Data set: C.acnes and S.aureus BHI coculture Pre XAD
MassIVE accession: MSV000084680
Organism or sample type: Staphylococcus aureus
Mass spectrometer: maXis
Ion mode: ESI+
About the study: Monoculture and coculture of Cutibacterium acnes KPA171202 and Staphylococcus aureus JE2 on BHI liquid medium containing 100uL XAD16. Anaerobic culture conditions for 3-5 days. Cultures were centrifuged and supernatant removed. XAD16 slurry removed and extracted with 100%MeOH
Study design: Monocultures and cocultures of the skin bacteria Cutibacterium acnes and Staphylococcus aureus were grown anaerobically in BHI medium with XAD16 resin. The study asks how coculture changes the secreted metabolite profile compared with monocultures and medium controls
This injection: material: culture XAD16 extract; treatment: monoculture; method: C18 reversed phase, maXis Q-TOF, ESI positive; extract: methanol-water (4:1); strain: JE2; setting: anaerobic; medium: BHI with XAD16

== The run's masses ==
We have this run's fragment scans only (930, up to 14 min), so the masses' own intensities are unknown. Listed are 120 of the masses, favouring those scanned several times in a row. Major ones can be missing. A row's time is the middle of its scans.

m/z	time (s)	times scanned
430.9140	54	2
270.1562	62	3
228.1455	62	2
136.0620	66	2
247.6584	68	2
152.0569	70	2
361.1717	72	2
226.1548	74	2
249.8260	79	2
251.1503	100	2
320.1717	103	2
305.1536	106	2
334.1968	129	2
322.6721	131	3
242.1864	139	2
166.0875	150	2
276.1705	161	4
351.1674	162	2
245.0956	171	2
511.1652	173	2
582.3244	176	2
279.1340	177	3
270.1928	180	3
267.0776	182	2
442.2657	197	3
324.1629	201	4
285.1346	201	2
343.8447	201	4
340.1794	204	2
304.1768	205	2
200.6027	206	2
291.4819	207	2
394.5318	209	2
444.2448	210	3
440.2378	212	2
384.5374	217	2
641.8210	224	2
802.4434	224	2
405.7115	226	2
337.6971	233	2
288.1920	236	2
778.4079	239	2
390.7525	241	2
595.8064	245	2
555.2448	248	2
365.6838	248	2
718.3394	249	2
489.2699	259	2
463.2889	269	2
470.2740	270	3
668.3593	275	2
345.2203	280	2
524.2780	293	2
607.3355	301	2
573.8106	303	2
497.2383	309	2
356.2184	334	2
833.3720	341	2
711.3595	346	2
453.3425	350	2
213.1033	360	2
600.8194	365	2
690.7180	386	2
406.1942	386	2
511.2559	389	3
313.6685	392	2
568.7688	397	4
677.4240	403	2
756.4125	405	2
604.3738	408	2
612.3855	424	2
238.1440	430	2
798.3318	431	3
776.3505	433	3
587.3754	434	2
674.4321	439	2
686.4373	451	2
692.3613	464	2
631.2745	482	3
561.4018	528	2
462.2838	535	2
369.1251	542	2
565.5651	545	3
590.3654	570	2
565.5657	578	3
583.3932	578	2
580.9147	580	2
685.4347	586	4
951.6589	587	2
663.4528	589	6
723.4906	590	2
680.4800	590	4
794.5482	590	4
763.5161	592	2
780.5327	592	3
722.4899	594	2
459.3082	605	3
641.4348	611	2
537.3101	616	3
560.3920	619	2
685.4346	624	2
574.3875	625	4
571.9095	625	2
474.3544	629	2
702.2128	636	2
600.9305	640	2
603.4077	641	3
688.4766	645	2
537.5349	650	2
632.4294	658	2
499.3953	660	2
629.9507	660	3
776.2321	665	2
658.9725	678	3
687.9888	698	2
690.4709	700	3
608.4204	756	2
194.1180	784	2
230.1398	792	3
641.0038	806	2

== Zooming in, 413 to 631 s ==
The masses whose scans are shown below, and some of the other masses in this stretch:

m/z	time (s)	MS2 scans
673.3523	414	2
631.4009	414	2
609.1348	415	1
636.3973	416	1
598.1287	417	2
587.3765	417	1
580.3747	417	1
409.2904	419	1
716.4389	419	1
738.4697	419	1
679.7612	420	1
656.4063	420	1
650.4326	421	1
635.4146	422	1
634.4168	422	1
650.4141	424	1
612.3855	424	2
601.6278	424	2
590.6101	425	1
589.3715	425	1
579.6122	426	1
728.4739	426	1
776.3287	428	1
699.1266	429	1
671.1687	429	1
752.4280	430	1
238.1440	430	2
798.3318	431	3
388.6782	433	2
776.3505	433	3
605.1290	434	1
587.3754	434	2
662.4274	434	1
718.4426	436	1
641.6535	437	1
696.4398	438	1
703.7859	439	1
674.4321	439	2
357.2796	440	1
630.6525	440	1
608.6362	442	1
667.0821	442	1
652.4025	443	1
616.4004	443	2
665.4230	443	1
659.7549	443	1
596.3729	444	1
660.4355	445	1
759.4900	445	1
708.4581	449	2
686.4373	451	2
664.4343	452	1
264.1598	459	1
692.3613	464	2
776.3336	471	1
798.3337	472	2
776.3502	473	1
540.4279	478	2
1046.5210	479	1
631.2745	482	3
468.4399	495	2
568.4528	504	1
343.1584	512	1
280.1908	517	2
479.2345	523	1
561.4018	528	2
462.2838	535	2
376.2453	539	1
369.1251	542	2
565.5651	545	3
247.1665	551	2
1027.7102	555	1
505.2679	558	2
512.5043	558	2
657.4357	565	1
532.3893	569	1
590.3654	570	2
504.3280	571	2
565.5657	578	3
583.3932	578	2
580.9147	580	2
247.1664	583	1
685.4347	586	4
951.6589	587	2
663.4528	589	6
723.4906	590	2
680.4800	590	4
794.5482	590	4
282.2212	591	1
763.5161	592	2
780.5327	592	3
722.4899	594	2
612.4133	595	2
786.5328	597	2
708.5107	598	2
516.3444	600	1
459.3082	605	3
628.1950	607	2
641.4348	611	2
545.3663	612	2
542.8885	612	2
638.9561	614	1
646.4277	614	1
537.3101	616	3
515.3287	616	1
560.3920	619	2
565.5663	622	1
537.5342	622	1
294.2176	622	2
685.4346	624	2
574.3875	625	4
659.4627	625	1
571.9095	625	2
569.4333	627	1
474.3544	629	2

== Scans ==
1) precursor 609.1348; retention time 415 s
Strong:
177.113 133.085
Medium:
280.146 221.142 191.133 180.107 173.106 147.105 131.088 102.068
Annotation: By mass alone: 173.106 C11H13N2+. No formula scored well. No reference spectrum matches.

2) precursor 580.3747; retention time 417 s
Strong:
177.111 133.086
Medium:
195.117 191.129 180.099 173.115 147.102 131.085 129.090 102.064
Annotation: By mass alone: 147.102 C7H15O3+, 131.085 C10H11+. No formula scored well. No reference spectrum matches.

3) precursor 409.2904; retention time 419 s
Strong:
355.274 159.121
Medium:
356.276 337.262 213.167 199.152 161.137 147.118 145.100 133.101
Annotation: By mass alone: 145.100 C11H13+, 133.101 C10H13+. No formula scored well. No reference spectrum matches.

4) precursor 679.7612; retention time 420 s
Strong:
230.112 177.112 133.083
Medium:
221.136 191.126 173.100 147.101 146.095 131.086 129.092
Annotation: By mass alone: 147.101 C7H15O3+. No formula scored well. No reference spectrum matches.

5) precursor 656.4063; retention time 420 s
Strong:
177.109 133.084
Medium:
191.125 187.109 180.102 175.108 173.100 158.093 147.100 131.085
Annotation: By mass alone: 131.085 C10H11+. No formula scored well. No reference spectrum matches.

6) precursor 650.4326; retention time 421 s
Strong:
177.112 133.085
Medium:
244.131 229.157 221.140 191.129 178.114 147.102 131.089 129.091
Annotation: By mass alone: 147.102 C7H15O3+, 129.091 C7H13O2+. No formula scored well. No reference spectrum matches.

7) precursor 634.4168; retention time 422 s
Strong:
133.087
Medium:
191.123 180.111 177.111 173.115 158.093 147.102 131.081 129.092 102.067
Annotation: By mass alone: 147.102 C7H15O3+, 131.081 C5H11N2O2+. No formula scored well. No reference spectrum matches.

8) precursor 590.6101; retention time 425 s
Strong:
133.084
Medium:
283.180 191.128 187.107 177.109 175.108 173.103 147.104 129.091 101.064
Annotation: By mass alone: 173.103 C6H13N4O2+, 129.091 C7H13O2+. No formula scored well. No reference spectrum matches.

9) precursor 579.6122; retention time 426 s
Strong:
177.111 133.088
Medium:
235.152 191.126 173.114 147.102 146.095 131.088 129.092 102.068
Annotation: By mass alone: 147.102 C7H15O3+, 129.092 C7H13O2+. No formula scored well. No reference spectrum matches.

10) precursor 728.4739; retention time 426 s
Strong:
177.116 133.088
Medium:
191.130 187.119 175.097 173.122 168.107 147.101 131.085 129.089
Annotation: By mass alone: 131.085 C10H11+. No formula scored well. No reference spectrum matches.

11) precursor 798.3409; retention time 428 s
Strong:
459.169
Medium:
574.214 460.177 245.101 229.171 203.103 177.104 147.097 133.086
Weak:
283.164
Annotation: By mass alone: 133.086 C6H13O3+. Commonly read as 133.086 (polyethylene glycol unit), though other structures fit. No formula scored well. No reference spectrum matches.

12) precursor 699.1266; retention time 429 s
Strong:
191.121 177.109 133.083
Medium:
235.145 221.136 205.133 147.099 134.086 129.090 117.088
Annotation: No formula scored well. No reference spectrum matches.

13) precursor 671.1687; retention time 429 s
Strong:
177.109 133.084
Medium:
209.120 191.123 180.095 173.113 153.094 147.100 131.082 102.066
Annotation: By mass alone: 102.066 C3H8N3O+. No formula scored well. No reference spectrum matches.

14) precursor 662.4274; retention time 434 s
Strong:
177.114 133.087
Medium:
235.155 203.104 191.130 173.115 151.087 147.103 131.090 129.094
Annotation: By mass alone: 151.087 C8H11N2O+. No formula scored well. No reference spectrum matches.

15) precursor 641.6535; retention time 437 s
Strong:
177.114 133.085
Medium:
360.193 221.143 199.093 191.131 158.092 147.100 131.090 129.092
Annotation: By mass alone: 158.092 C6H12N3O2+. No formula scored well. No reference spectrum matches.

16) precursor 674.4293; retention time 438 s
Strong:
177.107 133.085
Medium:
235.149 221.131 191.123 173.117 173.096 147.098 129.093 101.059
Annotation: By mass alone: 173.117 C9H17O3+. No formula scored well. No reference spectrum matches.

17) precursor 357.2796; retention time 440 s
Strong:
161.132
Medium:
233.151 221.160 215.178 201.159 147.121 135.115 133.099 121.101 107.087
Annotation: The ion is C24H37O2+. Some main peaks are unassigned, so the spectrum may be mixed.

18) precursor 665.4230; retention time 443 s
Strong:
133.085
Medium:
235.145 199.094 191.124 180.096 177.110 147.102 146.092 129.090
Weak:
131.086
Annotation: By mass alone: 147.102 C7H15O3+, 146.092 C5H12N3O2+, 131.086 C10H11+. No formula scored well. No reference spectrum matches.

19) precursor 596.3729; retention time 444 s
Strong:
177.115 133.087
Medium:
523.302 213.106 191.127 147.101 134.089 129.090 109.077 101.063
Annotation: No formula scored well. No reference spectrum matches.

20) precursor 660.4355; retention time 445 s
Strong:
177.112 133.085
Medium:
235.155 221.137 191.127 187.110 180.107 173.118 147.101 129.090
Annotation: By mass alone: 173.118 C9H17O3+. No formula scored well. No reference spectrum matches.

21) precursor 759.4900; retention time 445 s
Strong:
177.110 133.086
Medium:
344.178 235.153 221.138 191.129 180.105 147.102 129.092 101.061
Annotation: By mass alone: 133.086 C6H13O3+. Commonly read as 133.086 (polyethylene glycol unit), though other structures fit. No formula scored well. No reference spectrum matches.

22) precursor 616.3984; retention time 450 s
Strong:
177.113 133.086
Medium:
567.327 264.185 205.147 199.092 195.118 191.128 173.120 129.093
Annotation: By mass alone: 133.086 C6H13O3+. Commonly read as 133.086 (polyethylene glycol unit), though other structures fit. No formula scored well. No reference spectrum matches.

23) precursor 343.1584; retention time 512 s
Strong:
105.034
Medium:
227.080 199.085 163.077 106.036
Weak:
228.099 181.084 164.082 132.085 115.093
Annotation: Formula candidates: C18H23N4OS+, score 0.31. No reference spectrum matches.

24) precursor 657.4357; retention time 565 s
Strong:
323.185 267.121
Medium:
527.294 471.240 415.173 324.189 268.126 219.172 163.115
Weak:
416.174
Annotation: Ion formula probably C39H61O8+. This scan alone may not settle the call.

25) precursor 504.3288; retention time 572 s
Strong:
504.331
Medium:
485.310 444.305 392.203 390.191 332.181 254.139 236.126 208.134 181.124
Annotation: Ion formula probably C27H47NNaO6+. This scan alone may not settle the call.

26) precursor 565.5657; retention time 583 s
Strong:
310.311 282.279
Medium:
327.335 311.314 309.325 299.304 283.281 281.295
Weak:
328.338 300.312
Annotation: Likely N-[2-(hexadecanoylamino)ethyl]octadecanamide, CCCCCCCCCCCCCCCCCC(=O)NCCNC(=O)CCCCCCCCCCCCCCC or a close isomer (C36H72N2O2, [M+H]+).
Fragment ions:
  327.335 C20H43N2O+
  310.311 C20H40NO+
  309.325 C20H41N2+
  282.279 C18H36NO+
  281.295 C18H37N2+

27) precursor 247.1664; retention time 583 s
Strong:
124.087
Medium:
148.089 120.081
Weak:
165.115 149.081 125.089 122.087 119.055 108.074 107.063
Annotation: Ion formula probably C12H19N6+. This scan alone may not settle the call.
Fragment ions:
  124.087 C6H10N3+
  120.081 C8H10N+

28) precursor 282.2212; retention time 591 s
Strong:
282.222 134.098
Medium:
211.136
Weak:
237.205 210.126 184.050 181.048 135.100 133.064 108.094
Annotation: Ion formula probably C20H28N+. This scan alone may not settle the call.

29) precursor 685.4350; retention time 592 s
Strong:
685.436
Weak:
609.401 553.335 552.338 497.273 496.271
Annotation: Ion formula probably C42H63NaO4P+. Class: Organic phosphoric acids and derivatives. Another ion of the same compound would help confirm this.
Fragment ions:
  685.436 C42H63NaO4P+ (precursor)
  609.401 C36H59NaO4P+

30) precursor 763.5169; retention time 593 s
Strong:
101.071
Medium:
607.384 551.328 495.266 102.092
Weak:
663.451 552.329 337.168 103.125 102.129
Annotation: By mass alone: 102.092 C5H12NO+, 101.071 C4H9N2O+. No formula scored well. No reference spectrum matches.

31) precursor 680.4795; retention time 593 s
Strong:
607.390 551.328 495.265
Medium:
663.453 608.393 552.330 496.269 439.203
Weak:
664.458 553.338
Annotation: Likely Tris(2,4-di-tert-butylphenyl)phosphate, CC(C)(C)c1ccc(OP(=O)(Oc2ccc(C(C)(C)C)cc2C(C)(C)C)Oc2ccc(C(C)(C)C)cc2C(C)(C)C)c(C(C)(C)C)c1 (C42H63O4P, [M+NH4]+). Class: Organic phosphoric acids and derivatives.
Fragment ions:
  663.453 C42H64O4P+
  607.390 C38H56O4P+
  551.328 C34H48O4P+
  495.265 C30H40O4P+
  439.203 C26H32O4P+
Chance of each structure for C42H63O4P [M+NH4]+:
  Tris(2,4-di-tert-butylphenyl)phosphate, CC(C)(C)c1ccc(OP(=O)(Oc2ccc(C(C)(C)C)cc2C(C)(C)C)Oc2ccc(C(C)(C)C)cc2C(C)(C)C)c(C(C)(C)C)c1 (80%)
  not listed (20%)

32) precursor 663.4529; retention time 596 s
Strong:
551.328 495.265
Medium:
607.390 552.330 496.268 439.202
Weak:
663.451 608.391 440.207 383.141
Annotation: Appears at about the same time as scan 31, and the two masses fit one molecule, C42H63O4P, as [M+NH4]+ there and [M+H]+ here. C42H63O4P, seen as [M+H]+. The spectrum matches Tris(2,4-di-tert-butylphenyl)phosphate, CC(C)(C)c1ccc(OP(=O)(Oc2ccc(C(C)(C)C)cc2C(C)(C)C)Oc2ccc(C(C)(C)C)cc2C(C)(C)C)c(C(C)(C)C)c1 (MSI level 2). Class: Organic acids and derivatives / Organic phosphoric acids and derivatives.
Fragment ions:
  663.451 C42H64O4P+ (precursor)
  607.390 C38H56O4P+
  551.328 C34H48O4P+
  495.265 C30H40O4P+
  439.202 C26H32O4P+
  383.141 C22H24O4P+

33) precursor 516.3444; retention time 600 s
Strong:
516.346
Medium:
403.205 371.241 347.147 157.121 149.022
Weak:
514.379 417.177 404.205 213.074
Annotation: No formula scored well. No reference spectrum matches.

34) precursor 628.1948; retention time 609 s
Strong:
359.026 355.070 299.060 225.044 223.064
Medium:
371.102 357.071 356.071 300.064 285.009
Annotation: Likely siloxane background ion.

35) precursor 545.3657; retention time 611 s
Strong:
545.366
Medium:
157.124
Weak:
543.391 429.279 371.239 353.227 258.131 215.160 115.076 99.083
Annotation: Ion formula probably C27H54NaO9+. Another ion of the same compound would help confirm this.

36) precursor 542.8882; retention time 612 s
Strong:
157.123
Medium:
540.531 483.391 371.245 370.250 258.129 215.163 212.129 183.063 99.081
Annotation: By mass alone: 157.123 C9H17O2+, 99.081 C6H11O+. No formula scored well. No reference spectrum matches.

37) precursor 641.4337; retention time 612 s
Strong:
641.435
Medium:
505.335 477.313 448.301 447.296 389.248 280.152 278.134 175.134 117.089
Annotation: No formula scored well. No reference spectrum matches.

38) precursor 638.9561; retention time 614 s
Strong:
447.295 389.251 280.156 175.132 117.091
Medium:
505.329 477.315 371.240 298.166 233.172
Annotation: By mass alone: 117.091 C6H13O2+. No formula scored well. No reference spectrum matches.

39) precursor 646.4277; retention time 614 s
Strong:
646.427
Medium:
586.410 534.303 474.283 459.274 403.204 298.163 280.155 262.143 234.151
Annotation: C35H61NNaO8+; most likely C35H61NO8 as [M+Na]+. No structure assigned. This scan alone may not settle the call.
Fragment ions:
  646.427 C35H61NNaO8+ (precursor)
  534.303 C27H45NNaO8+
  474.283 C25H41NNaO6+
  459.274 C25H40NaO6+
  280.155 C15H22NO4+
  262.143 C15H20NO3+

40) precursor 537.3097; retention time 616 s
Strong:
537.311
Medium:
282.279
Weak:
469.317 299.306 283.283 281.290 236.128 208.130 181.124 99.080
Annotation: Ion formula probably C31H47NaO4P+. Another ion of the same compound would help confirm this.

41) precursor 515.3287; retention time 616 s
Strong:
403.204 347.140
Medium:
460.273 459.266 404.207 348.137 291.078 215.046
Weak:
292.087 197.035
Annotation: C31H48O4P+; most likely C31H47O4P as [M+H]+. No structure assigned.
Fragment ions:
  460.273 C27H41O4P+•
  459.266 C27H40O4P+
  403.204 C23H32O4P+
  347.140 C19H24O4P+
  291.078 C15H16O4P+
  215.046 C9H12O4P+
Chance of each structure for C31H47O4P [M+H]+:
  CC(=O)CP(=O)(Oc1ccc(C(C)(C)C)cc1C(C)(C)C)Oc1ccc(C(C)(C)C)cc1C(C)(C)C (in silico) (6%)
  CC(C)(C)c1cc2c(c(C(C)(C)C)c1)OP(=O)(O)Oc1c(cc(C(C)(C)C)cc1C(C)(C)C)CCC2 (6%)
  not listed (88%)

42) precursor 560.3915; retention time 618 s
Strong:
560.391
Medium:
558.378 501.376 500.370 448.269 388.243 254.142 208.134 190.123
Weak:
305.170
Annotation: The ion is C31H55NNaO6+. This scan alone may not settle the call.

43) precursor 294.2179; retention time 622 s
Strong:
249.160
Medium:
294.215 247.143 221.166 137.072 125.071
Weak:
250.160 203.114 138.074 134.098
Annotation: Precursor loses C2H7N to 249.160. By mass alone: 125.071 C6H9N2O+. No formula scored well. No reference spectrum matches.

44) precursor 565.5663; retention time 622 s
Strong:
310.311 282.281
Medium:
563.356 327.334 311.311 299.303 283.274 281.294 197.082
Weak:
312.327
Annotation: The ion is C36H73N2O2+. This scan alone may not settle the call.

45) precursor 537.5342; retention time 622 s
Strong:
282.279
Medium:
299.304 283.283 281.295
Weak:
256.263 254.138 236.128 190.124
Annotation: Tentatively N-[2-(hexadecanoylamino)ethyl]hexadecanamide, CCCCCCCCCCCCCCCC(=O)NCCNC(=O)CCCCCCCCCCCCCCC or a related isomer (C34H68N2O2, [M+H]+). This scan alone may not settle the call.
Fragment ions:
  282.279 C18H36NO+
  281.295 C18H37N2+

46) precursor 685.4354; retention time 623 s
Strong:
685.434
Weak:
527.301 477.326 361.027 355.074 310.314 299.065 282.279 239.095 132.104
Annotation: Ion formula probably C42H63NaO4P+. Another ion of the same compound would help confirm this.

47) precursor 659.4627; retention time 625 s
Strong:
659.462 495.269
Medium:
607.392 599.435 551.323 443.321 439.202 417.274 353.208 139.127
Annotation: Ion formula probably C36H64N2NaO7+. This spectrum alone may not be enough to confirm it.

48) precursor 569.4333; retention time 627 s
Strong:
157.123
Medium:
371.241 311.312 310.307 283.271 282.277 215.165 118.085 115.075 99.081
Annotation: By mass alone: 157.123 C9H17O2+, 115.075 C6H11O2+. No formula scored well. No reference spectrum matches.

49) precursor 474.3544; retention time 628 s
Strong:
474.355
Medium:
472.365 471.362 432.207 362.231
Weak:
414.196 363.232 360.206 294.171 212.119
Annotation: Ion formula probably C29H48NO4+. This scan alone may not settle the call.

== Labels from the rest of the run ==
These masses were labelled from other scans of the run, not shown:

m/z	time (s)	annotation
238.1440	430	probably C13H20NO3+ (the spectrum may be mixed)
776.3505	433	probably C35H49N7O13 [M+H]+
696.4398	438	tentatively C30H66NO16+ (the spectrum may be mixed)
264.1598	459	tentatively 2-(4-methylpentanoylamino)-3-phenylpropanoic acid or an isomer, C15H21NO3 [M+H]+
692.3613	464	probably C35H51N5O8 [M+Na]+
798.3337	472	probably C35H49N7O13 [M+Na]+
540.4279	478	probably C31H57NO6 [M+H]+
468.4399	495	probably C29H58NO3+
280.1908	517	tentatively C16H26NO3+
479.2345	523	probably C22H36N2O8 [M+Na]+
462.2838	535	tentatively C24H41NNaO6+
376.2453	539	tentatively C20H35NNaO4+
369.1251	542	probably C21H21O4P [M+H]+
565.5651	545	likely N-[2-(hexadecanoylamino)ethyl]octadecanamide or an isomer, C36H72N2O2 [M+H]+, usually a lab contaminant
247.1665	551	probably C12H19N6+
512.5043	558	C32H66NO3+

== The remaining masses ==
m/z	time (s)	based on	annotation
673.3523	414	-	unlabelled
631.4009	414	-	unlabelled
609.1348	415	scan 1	unlabelled
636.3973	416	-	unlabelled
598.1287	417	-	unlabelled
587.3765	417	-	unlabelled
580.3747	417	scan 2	unlabelled
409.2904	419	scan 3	unlabelled
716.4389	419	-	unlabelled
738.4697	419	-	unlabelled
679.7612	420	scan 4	unlabelled
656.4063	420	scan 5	unlabelled
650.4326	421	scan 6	unlabelled
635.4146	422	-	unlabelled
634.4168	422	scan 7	unlabelled
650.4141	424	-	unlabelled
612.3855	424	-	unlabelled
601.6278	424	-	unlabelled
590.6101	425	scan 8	unlabelled
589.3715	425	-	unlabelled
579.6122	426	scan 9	unlabelled
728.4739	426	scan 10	unlabelled
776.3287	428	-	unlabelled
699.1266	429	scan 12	unlabelled
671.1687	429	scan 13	unlabelled
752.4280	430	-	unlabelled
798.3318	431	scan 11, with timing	probably [M+Na]+ of the molecule that gives 776.3505 (C35H49N7O13)
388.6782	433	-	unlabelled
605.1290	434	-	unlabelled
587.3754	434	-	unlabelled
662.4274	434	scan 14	unlabelled
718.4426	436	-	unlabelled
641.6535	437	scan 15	unlabelled
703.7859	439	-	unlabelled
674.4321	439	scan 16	unlabelled
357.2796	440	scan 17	probably C24H37O2+ (the spectrum may be mixed)
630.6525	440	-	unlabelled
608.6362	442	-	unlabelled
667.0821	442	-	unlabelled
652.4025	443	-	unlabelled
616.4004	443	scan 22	unlabelled
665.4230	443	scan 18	unlabelled
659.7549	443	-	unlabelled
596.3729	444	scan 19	unlabelled
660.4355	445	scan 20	unlabelled
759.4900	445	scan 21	unlabelled
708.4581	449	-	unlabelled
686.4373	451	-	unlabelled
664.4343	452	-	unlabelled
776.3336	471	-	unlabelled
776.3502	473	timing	probably [M+H]+ of the molecule that gives 798.3337 (C35H49N7O13)
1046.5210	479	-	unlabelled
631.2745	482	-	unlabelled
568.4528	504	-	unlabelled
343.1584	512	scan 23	unlabelled
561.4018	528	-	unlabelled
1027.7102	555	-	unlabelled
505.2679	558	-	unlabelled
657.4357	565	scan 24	tentatively C39H61O8+
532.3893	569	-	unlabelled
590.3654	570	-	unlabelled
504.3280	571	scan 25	tentatively C27H47NNaO6+
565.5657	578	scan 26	likely N-[2-(hexadecanoylamino)ethyl]octadecanamide or an isomer, C36H72N2O2 [M+H]+, usually a lab contaminant
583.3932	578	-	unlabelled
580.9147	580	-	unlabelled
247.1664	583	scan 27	tentatively C12H19N6+
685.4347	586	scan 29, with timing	probably [M+Na]+ of the molecule that gives 663.4528 (putatively Tris(2,4-di-tert-butylphenyl)phosphate), usually a lab contaminant
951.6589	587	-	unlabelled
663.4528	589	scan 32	putatively Tris(2,4-di-tert-butylphenyl)phosphate, C42H63O4P [M+H]+, usually a lab contaminant
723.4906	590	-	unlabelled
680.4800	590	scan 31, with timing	probably [M+NH4]+ of the molecule that gives 663.4528 (putatively Tris(2,4-di-tert-butylphenyl)phosphate), usually a lab contaminant
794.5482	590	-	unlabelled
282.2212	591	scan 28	tentatively C20H28N+
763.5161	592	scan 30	unlabelled
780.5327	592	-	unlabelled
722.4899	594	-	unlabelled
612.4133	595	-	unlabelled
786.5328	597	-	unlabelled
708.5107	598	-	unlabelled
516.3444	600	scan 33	unlabelled
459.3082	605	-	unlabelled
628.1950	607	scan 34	probably a siloxane background ion
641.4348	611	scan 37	unlabelled
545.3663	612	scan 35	tentatively C27H54NaO9+
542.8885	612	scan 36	unlabelled
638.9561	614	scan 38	unlabelled
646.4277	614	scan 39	probably C35H61NO8 [M+Na]+
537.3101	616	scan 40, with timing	probably [M+Na]+ of the molecule that gives 515.3287 (C31H47O4P)
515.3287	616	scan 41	probably C31H47O4P [M+H]+
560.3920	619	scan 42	probably C31H55NNaO6+
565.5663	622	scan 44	probably C36H73N2O2+
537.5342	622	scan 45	tentatively N-[2-(hexadecanoylamino)ethyl]hexadecanamide or an isomer, C34H68N2O2 [M+H]+, usually a lab contaminant
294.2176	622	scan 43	unlabelled
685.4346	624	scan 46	tentatively C42H63NaO4P+
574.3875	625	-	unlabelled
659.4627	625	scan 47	tentatively C36H64N2NaO7+
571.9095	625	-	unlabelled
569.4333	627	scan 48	unlabelled
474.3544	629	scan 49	tentatively C29H48NO4+

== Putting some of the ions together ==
- At 433 s, 2 masses probably come from one molecule, C35H49N7O13: 776.3505 [M+H]+ and 798.3318 [M+Na]+.
- At 472 s, 2 masses probably come from one molecule, C35H49N7O13: 798.3337 [M+Na]+ and 776.3502 [M+H]+.
- At 589 s, 3 masses probably come from one molecule, putatively Tris(2,4-di-tert-butylphenyl)phosphate (C42H63O4P), usually a lab contaminant: 663.4528 [M+H]+, 685.4347 [M+Na]+ and 680.4800 [M+NH4]+.
- At 616 s, 2 masses probably come from one molecule, C31H47O4P: 515.3287 [M+H]+ and 537.3101 [M+Na]+.